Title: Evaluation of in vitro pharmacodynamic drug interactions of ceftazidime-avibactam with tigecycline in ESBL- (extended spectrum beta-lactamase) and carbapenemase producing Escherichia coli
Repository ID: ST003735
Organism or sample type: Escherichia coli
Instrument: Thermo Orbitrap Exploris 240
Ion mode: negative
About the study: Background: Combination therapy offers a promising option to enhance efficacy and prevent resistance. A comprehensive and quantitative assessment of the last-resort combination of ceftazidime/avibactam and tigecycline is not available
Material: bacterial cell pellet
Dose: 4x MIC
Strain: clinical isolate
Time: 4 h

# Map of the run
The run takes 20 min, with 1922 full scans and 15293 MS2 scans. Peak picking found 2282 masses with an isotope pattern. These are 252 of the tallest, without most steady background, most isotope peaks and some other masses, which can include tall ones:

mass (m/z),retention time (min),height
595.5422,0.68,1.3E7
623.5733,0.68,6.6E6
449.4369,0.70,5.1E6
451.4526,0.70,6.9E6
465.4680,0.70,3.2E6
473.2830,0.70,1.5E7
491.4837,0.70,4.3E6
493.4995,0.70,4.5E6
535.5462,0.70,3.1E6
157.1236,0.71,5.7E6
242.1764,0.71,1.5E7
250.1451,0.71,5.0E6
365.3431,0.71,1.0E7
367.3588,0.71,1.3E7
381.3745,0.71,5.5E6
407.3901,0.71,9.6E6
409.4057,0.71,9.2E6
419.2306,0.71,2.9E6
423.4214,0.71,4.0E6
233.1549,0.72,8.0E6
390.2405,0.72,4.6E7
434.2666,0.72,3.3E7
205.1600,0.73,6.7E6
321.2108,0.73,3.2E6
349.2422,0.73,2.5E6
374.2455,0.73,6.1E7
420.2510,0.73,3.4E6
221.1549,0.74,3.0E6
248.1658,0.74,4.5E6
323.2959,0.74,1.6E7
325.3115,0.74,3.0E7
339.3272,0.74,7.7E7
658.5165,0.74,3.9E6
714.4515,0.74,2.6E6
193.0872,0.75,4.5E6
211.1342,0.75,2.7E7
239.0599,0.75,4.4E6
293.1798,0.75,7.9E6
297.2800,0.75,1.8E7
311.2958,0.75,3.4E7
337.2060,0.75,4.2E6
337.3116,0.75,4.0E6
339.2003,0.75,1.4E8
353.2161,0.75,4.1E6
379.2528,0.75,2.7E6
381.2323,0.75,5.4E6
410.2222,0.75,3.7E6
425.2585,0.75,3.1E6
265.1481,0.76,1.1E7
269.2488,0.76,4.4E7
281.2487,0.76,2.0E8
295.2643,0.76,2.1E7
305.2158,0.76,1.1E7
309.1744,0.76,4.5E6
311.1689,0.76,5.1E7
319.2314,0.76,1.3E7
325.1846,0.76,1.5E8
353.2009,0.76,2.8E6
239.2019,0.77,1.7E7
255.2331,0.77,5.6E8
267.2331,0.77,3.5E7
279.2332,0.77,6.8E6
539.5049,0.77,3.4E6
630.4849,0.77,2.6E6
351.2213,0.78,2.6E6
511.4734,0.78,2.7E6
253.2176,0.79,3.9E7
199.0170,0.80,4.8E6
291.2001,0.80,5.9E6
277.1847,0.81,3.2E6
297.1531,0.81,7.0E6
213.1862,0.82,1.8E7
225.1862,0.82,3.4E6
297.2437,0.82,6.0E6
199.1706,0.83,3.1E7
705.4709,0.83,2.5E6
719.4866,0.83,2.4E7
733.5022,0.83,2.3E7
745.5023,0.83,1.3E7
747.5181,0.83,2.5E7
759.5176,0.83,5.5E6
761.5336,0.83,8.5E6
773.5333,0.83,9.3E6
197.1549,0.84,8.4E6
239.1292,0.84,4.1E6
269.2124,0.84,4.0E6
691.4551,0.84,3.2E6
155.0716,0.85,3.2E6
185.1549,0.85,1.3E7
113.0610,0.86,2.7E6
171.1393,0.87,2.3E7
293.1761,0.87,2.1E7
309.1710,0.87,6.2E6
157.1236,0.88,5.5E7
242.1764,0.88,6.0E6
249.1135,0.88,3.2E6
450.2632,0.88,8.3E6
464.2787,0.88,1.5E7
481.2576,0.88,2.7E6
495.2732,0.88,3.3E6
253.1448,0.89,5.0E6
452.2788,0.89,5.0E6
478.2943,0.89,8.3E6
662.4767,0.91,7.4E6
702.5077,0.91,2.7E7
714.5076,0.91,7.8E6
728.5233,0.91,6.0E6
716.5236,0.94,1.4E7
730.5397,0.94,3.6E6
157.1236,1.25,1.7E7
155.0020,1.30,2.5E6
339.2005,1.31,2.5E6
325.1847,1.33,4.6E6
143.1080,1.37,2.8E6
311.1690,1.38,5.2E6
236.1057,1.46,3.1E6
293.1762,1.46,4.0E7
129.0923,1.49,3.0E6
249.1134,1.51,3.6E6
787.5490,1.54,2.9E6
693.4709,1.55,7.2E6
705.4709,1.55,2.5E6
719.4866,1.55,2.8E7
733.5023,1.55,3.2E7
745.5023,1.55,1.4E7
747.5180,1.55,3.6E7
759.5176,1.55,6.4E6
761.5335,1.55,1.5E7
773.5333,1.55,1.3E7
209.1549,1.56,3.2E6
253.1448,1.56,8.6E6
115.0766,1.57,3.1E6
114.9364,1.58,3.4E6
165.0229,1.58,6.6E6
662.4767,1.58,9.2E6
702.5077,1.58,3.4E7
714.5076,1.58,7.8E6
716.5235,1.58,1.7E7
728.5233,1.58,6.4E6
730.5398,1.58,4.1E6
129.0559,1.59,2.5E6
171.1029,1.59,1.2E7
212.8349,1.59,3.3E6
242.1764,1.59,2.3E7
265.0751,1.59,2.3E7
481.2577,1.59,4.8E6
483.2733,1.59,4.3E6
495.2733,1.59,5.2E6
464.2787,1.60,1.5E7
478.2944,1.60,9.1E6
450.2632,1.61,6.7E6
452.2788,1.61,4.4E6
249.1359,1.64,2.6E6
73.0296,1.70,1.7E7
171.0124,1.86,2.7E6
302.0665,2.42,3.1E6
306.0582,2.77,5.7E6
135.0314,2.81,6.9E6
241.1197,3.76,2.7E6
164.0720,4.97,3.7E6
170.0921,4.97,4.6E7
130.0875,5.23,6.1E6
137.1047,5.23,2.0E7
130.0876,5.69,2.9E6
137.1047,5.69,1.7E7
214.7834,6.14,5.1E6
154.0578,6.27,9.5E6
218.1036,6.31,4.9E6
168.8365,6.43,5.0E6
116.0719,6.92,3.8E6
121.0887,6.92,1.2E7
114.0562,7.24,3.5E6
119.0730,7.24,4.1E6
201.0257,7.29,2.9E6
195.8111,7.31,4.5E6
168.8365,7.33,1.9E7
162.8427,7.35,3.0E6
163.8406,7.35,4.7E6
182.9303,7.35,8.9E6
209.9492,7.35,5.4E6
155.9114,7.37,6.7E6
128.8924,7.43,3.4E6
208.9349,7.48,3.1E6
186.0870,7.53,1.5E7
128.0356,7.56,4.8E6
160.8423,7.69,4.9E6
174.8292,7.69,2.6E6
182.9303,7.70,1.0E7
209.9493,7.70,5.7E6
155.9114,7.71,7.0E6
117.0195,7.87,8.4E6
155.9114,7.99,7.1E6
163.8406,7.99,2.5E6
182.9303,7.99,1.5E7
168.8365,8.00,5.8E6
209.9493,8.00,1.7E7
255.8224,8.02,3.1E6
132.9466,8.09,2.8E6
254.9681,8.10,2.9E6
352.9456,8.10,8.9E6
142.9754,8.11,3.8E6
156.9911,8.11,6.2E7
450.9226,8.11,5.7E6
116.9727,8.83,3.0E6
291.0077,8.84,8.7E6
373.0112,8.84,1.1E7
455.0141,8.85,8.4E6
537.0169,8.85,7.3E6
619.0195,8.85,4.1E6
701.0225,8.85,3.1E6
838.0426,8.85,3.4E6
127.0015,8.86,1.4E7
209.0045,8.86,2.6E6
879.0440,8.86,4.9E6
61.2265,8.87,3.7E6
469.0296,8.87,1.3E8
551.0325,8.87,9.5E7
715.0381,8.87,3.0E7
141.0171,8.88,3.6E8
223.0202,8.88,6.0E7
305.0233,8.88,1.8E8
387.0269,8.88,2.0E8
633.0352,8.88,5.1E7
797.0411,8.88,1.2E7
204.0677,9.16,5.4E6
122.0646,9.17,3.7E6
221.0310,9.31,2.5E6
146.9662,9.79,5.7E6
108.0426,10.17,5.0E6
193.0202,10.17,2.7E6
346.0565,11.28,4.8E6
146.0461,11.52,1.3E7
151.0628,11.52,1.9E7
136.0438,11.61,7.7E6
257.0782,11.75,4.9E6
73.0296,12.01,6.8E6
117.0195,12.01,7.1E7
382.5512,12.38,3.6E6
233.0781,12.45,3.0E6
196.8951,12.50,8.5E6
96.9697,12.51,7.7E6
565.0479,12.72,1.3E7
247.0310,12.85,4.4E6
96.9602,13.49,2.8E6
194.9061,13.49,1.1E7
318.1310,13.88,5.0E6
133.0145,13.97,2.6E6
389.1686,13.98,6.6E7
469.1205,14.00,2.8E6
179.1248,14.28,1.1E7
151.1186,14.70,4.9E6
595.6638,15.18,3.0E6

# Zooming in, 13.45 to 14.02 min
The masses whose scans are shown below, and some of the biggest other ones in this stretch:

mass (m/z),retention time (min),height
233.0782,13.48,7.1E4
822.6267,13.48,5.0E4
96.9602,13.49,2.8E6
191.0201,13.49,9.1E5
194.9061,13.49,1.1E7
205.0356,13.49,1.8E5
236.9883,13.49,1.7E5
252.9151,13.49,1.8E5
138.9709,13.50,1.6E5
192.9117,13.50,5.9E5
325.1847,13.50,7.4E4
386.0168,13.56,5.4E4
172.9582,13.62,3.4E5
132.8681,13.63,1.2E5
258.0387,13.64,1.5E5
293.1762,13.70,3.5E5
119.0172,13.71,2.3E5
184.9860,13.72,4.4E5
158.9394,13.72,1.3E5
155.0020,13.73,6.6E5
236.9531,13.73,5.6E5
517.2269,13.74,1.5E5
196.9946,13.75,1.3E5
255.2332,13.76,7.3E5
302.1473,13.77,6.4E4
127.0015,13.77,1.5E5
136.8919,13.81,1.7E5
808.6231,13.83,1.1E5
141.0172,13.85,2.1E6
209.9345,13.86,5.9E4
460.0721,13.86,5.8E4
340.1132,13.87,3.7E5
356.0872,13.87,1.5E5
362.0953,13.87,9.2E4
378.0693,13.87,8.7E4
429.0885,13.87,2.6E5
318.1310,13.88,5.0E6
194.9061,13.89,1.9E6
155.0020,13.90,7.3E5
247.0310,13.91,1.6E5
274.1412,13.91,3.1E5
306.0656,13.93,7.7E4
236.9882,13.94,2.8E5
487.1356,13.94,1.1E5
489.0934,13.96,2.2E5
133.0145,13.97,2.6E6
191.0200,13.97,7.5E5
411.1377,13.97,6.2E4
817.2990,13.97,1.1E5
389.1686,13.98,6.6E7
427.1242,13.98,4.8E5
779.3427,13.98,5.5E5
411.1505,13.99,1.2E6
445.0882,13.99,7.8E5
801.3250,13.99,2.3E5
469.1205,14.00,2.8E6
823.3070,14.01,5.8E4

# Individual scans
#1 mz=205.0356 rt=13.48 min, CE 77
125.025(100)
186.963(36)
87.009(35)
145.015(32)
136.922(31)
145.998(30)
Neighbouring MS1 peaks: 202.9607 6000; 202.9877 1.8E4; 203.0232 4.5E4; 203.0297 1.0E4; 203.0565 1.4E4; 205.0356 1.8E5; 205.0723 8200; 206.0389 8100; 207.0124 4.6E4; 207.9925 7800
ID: Composition C7H9O7-; not identified further.
Peak assignments: m/z 87.009 C3H3O3- loss of C4H6O4; m/z 125.025 C6H5O3- loss of CH4O4; m/z 145.015 C5H5O5- loss of C2H4O2

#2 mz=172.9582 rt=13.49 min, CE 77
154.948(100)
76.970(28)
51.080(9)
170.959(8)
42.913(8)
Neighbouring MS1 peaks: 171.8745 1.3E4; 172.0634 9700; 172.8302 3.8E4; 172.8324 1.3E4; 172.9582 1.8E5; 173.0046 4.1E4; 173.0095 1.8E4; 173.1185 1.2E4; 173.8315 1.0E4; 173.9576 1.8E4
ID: Likely inorganic or metal-containing ion.

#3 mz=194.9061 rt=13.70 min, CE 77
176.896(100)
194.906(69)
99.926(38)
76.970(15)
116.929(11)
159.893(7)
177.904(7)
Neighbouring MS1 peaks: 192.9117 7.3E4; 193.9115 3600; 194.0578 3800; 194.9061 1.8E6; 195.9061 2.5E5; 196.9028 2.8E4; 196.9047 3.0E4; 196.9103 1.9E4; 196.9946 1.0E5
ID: Likely inorganic or metal-containing ion.

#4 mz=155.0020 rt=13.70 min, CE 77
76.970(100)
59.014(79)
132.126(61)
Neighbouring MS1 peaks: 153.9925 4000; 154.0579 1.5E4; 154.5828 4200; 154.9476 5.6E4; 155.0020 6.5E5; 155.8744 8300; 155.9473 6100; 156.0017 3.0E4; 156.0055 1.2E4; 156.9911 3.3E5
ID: Best ion formula, uncertain: C3H7O5S-.
Peak assignments: m/z 59.014 C2H3O2- loss of CH4O3S; m/z 76.970 CHO2S- loss of C2H6O3

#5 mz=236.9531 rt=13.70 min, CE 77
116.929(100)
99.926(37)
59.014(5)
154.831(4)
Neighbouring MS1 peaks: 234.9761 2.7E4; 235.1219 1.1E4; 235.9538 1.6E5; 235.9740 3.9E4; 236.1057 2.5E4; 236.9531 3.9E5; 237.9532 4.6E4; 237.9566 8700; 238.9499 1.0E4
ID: Likely inorganic or metal-containing ion. A better scan would help confirm this.

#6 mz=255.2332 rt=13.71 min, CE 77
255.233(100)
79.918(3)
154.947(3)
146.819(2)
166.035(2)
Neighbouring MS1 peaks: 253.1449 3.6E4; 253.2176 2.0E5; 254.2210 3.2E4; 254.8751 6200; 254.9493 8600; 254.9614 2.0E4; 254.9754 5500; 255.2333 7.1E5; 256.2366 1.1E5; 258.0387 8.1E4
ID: Composition C16H31O2-; not identified further.

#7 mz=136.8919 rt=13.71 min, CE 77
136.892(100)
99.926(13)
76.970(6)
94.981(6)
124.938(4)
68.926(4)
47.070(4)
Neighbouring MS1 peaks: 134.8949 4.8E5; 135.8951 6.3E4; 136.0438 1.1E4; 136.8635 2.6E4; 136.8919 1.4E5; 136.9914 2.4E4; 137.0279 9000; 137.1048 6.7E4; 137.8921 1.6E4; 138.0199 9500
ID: Likely inorganic or metal-containing ion. A better scan would help confirm this.

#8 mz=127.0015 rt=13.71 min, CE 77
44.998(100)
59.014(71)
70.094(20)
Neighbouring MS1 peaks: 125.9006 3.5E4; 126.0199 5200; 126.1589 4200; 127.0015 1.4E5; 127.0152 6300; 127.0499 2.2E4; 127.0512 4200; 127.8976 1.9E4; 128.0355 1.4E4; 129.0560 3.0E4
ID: Likely salt cluster ion: C3H4O4Na-. A better scan would help confirm this.

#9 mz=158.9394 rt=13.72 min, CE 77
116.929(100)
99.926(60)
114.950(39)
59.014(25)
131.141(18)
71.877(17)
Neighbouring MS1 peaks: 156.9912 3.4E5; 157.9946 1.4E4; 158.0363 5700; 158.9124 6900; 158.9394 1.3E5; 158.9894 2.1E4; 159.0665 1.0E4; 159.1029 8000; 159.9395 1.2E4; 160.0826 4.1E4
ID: Likely inorganic or metal-containing ion.

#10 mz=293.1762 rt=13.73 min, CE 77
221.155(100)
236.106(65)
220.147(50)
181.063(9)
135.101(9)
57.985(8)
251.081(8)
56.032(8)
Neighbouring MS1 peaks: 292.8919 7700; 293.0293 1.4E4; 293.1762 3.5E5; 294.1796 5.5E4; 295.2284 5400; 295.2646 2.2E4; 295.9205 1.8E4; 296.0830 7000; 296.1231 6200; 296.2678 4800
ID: Tentative formulas, best first: C17H25O4- 0.81.

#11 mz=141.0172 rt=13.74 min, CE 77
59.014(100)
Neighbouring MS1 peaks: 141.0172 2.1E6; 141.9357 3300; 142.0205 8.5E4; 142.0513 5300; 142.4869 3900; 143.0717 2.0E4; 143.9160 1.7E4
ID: Best ion formula, uncertain: C4H6NaO4-. This ion alone may not settle the call.
Peak assignments: m/z 59.014 C2H3O2- loss of C2H3NaO2

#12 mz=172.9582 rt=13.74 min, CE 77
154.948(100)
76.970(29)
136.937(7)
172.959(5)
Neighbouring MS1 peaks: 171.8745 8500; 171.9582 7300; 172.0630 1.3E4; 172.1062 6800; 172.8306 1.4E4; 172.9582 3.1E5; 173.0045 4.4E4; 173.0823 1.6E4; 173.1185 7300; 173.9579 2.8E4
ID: Best ion formula, uncertain: C2H5O5S2-. A better scan would help confirm this.
Peak assignments: m/z 76.970 CHO2S- loss of CH4O3S; m/z 136.937 C2HO3S2- loss of 2 H2O; m/z 154.948 C2H3O4S2- loss of H2O; m/z 172.959 precursor

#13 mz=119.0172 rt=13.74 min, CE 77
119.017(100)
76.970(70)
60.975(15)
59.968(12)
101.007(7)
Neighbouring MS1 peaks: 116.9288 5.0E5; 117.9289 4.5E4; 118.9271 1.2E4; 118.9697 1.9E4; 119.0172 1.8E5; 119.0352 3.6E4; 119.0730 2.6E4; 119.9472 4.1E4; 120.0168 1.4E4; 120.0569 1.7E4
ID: Best ion formula, uncertain: C4H7O2S-. Likely class: Sulfonyls.
Peak assignments: m/z 60.975 CHOS- loss of C3H6O; m/z 76.970 CHO2S- loss of C3H6; m/z 101.007 C4H5OS- loss of H2O; m/z 119.017 precursor

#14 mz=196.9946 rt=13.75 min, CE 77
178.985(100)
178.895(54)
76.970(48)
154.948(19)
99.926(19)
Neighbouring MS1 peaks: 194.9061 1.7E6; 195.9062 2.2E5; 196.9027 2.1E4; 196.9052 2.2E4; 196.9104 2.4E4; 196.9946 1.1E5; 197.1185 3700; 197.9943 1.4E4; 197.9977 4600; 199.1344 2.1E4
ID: Likely inorganic or metal-containing ion.

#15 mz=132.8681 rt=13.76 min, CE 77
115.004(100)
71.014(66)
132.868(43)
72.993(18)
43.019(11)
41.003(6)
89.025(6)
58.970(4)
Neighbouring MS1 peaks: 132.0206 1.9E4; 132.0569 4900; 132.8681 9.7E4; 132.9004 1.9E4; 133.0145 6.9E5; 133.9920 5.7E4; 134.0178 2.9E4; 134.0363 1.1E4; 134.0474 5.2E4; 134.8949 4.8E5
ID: No annotation. The spectrum may be mixed.

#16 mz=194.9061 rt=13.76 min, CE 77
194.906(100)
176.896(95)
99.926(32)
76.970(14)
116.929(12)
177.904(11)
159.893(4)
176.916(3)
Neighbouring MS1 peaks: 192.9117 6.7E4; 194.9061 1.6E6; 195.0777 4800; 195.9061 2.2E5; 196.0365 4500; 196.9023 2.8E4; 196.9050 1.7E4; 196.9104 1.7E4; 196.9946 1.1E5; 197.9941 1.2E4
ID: Likely inorganic or metal-containing ion.

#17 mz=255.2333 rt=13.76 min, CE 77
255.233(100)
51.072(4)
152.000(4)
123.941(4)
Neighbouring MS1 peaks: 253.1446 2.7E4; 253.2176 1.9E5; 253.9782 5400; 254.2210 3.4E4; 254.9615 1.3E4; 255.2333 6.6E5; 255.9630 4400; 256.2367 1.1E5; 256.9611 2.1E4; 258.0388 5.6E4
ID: Composition C16H31O2-; not identified further.

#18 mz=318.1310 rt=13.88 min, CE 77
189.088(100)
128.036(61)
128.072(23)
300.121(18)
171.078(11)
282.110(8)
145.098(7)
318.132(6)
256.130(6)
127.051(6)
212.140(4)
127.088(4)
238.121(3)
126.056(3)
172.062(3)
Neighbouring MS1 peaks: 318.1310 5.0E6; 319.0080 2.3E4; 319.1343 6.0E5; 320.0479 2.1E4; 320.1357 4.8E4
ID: Composition C12H20N3O7-; not identified further. Likely class: Carboxylic acids and derivatives.
Peak assignments: m/z 127.051 C5H7N2O2- loss of C7H13NO5; m/z 127.088 C6H11N2O- loss of C6H9NO6; m/z 128.036 C5H6NO3- loss of C7H14N2O4; m/z 128.072 C6H10NO2- loss of C6H10N2O5; m/z 145.098 C6H13N2O2- loss of C6H7NO5; m/z 171.078 C7H11N2O3- loss of C5H9NO4; m/z 189.088 C7H13N2O4- loss of C5H7NO3; m/z 212.140 C10H18N3O2- loss of C2H2O5; m/z 256.130 C11H18N3O4- loss of CH2O3; m/z 282.110 C12H16N3O5- loss of 2 H2O; m/z 300.121 C12H18N3O6- loss of H2O; m/z 318.132 precursor

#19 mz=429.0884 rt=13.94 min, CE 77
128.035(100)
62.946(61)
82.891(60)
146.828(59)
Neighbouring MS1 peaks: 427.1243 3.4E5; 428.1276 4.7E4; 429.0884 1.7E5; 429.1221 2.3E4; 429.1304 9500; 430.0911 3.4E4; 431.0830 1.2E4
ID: Likely inorganic or metal-containing ion.

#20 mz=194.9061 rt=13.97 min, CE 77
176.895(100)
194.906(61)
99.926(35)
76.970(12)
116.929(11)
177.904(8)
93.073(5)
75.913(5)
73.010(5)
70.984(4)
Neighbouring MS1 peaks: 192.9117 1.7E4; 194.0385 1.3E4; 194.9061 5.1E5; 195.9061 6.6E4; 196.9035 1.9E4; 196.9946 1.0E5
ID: Likely inorganic or metal-containing ion.

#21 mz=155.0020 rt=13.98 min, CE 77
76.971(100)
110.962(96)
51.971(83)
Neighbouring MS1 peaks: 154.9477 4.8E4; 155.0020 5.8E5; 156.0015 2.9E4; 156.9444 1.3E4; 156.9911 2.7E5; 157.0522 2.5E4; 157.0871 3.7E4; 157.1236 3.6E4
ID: Best ion formula, uncertain: C3H7O5S-.

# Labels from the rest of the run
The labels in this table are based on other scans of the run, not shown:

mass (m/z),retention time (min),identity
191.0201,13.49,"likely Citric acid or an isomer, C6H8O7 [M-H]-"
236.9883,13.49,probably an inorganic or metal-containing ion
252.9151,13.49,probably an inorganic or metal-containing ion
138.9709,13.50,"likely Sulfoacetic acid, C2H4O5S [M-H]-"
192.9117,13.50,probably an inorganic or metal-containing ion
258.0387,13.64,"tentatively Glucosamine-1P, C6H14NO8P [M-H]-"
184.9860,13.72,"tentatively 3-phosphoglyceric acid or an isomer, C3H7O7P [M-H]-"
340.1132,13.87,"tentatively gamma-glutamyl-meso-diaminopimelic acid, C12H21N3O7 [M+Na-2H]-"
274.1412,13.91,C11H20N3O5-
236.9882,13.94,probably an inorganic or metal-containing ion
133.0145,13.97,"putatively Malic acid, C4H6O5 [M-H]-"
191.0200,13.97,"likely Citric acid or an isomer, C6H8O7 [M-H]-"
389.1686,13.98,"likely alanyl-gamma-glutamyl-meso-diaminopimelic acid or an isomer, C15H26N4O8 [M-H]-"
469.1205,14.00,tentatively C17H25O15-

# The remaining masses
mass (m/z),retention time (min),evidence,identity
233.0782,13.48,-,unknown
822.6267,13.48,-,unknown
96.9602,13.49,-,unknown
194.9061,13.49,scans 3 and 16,probably an inorganic or metal-containing ion
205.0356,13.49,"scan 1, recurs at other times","C7H9O7- (perhaps background, or a peak's tail)"
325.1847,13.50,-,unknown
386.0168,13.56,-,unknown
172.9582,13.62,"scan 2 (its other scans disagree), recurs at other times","probably an inorganic or metal-containing ion (perhaps background, or a peak's tail)"
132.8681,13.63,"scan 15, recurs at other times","unknown (perhaps background, or a peak's tail)"
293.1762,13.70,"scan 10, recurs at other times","unknown (perhaps background, or a peak's tail)"
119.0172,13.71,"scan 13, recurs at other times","tentatively C4H7O2S- (perhaps background, or a peak's tail)"
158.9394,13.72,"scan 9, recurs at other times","probably an inorganic or metal-containing ion (perhaps background, or a peak's tail)"
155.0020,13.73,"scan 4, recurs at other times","tentatively C3H7O5S- (perhaps background, or a peak's tail)"
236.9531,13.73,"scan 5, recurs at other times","probably an inorganic or metal-containing ion (perhaps background, or a peak's tail)"
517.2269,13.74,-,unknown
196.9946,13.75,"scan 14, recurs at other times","probably an inorganic or metal-containing ion (perhaps background, or a peak's tail)"
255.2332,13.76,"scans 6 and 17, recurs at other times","probably C16H31O2- (perhaps background, or a peak's tail)"
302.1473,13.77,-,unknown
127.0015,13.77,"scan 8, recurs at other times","probably a salt cluster ion (perhaps background, or a peak's tail)"
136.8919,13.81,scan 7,probably an inorganic or metal-containing ion
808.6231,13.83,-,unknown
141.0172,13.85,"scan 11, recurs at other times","tentatively C4H6NaO4- (perhaps background, or a peak's tail)"
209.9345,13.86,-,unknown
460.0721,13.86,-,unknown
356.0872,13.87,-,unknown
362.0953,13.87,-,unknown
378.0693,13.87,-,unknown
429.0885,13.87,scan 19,probably an inorganic or metal-containing ion
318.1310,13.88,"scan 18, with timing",probably [M-H]- of the molecule that gives 340.1132 (tentatively gamma-glutamyl-meso-diaminopimelic acid)
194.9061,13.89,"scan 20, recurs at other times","probably an inorganic or metal-containing ion (perhaps background, or a peak's tail)"
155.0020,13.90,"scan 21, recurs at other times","tentatively C3H7O5S- (perhaps background, or a peak's tail)"
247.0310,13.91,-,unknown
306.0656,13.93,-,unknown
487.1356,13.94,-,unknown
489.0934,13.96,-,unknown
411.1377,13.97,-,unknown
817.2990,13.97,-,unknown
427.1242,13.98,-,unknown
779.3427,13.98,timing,probably [2M-H]- of the molecule that gives 389.1686 (C15H26N4O8)
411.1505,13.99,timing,probably [M+Na-2H]- of the molecule that gives 389.1686 (C15H26N4O8)
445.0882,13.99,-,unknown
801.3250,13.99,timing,probably [2M+Na-2H]- of the molecule that gives 389.1686 (C15H26N4O8)
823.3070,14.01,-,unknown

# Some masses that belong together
- At 13.87 min, 2 masses probably come from one molecule, tentatively gamma-glutamyl-meso-diaminopimelic acid (C12H21N3O7): 340.1132 [M+Na-2H]- and 318.1310 [M-H]-.
- At 13.98 min, 4 masses probably come from one molecule, likely alanyl-gamma-glutamyl-meso-diaminopimelic acid or an isomer (C15H26N4O8): 389.1686 [M-H]-, 411.1505 [M+Na-2H]-, 779.3427 [2M-H]- and 801.3250 [2M+Na-2H]-.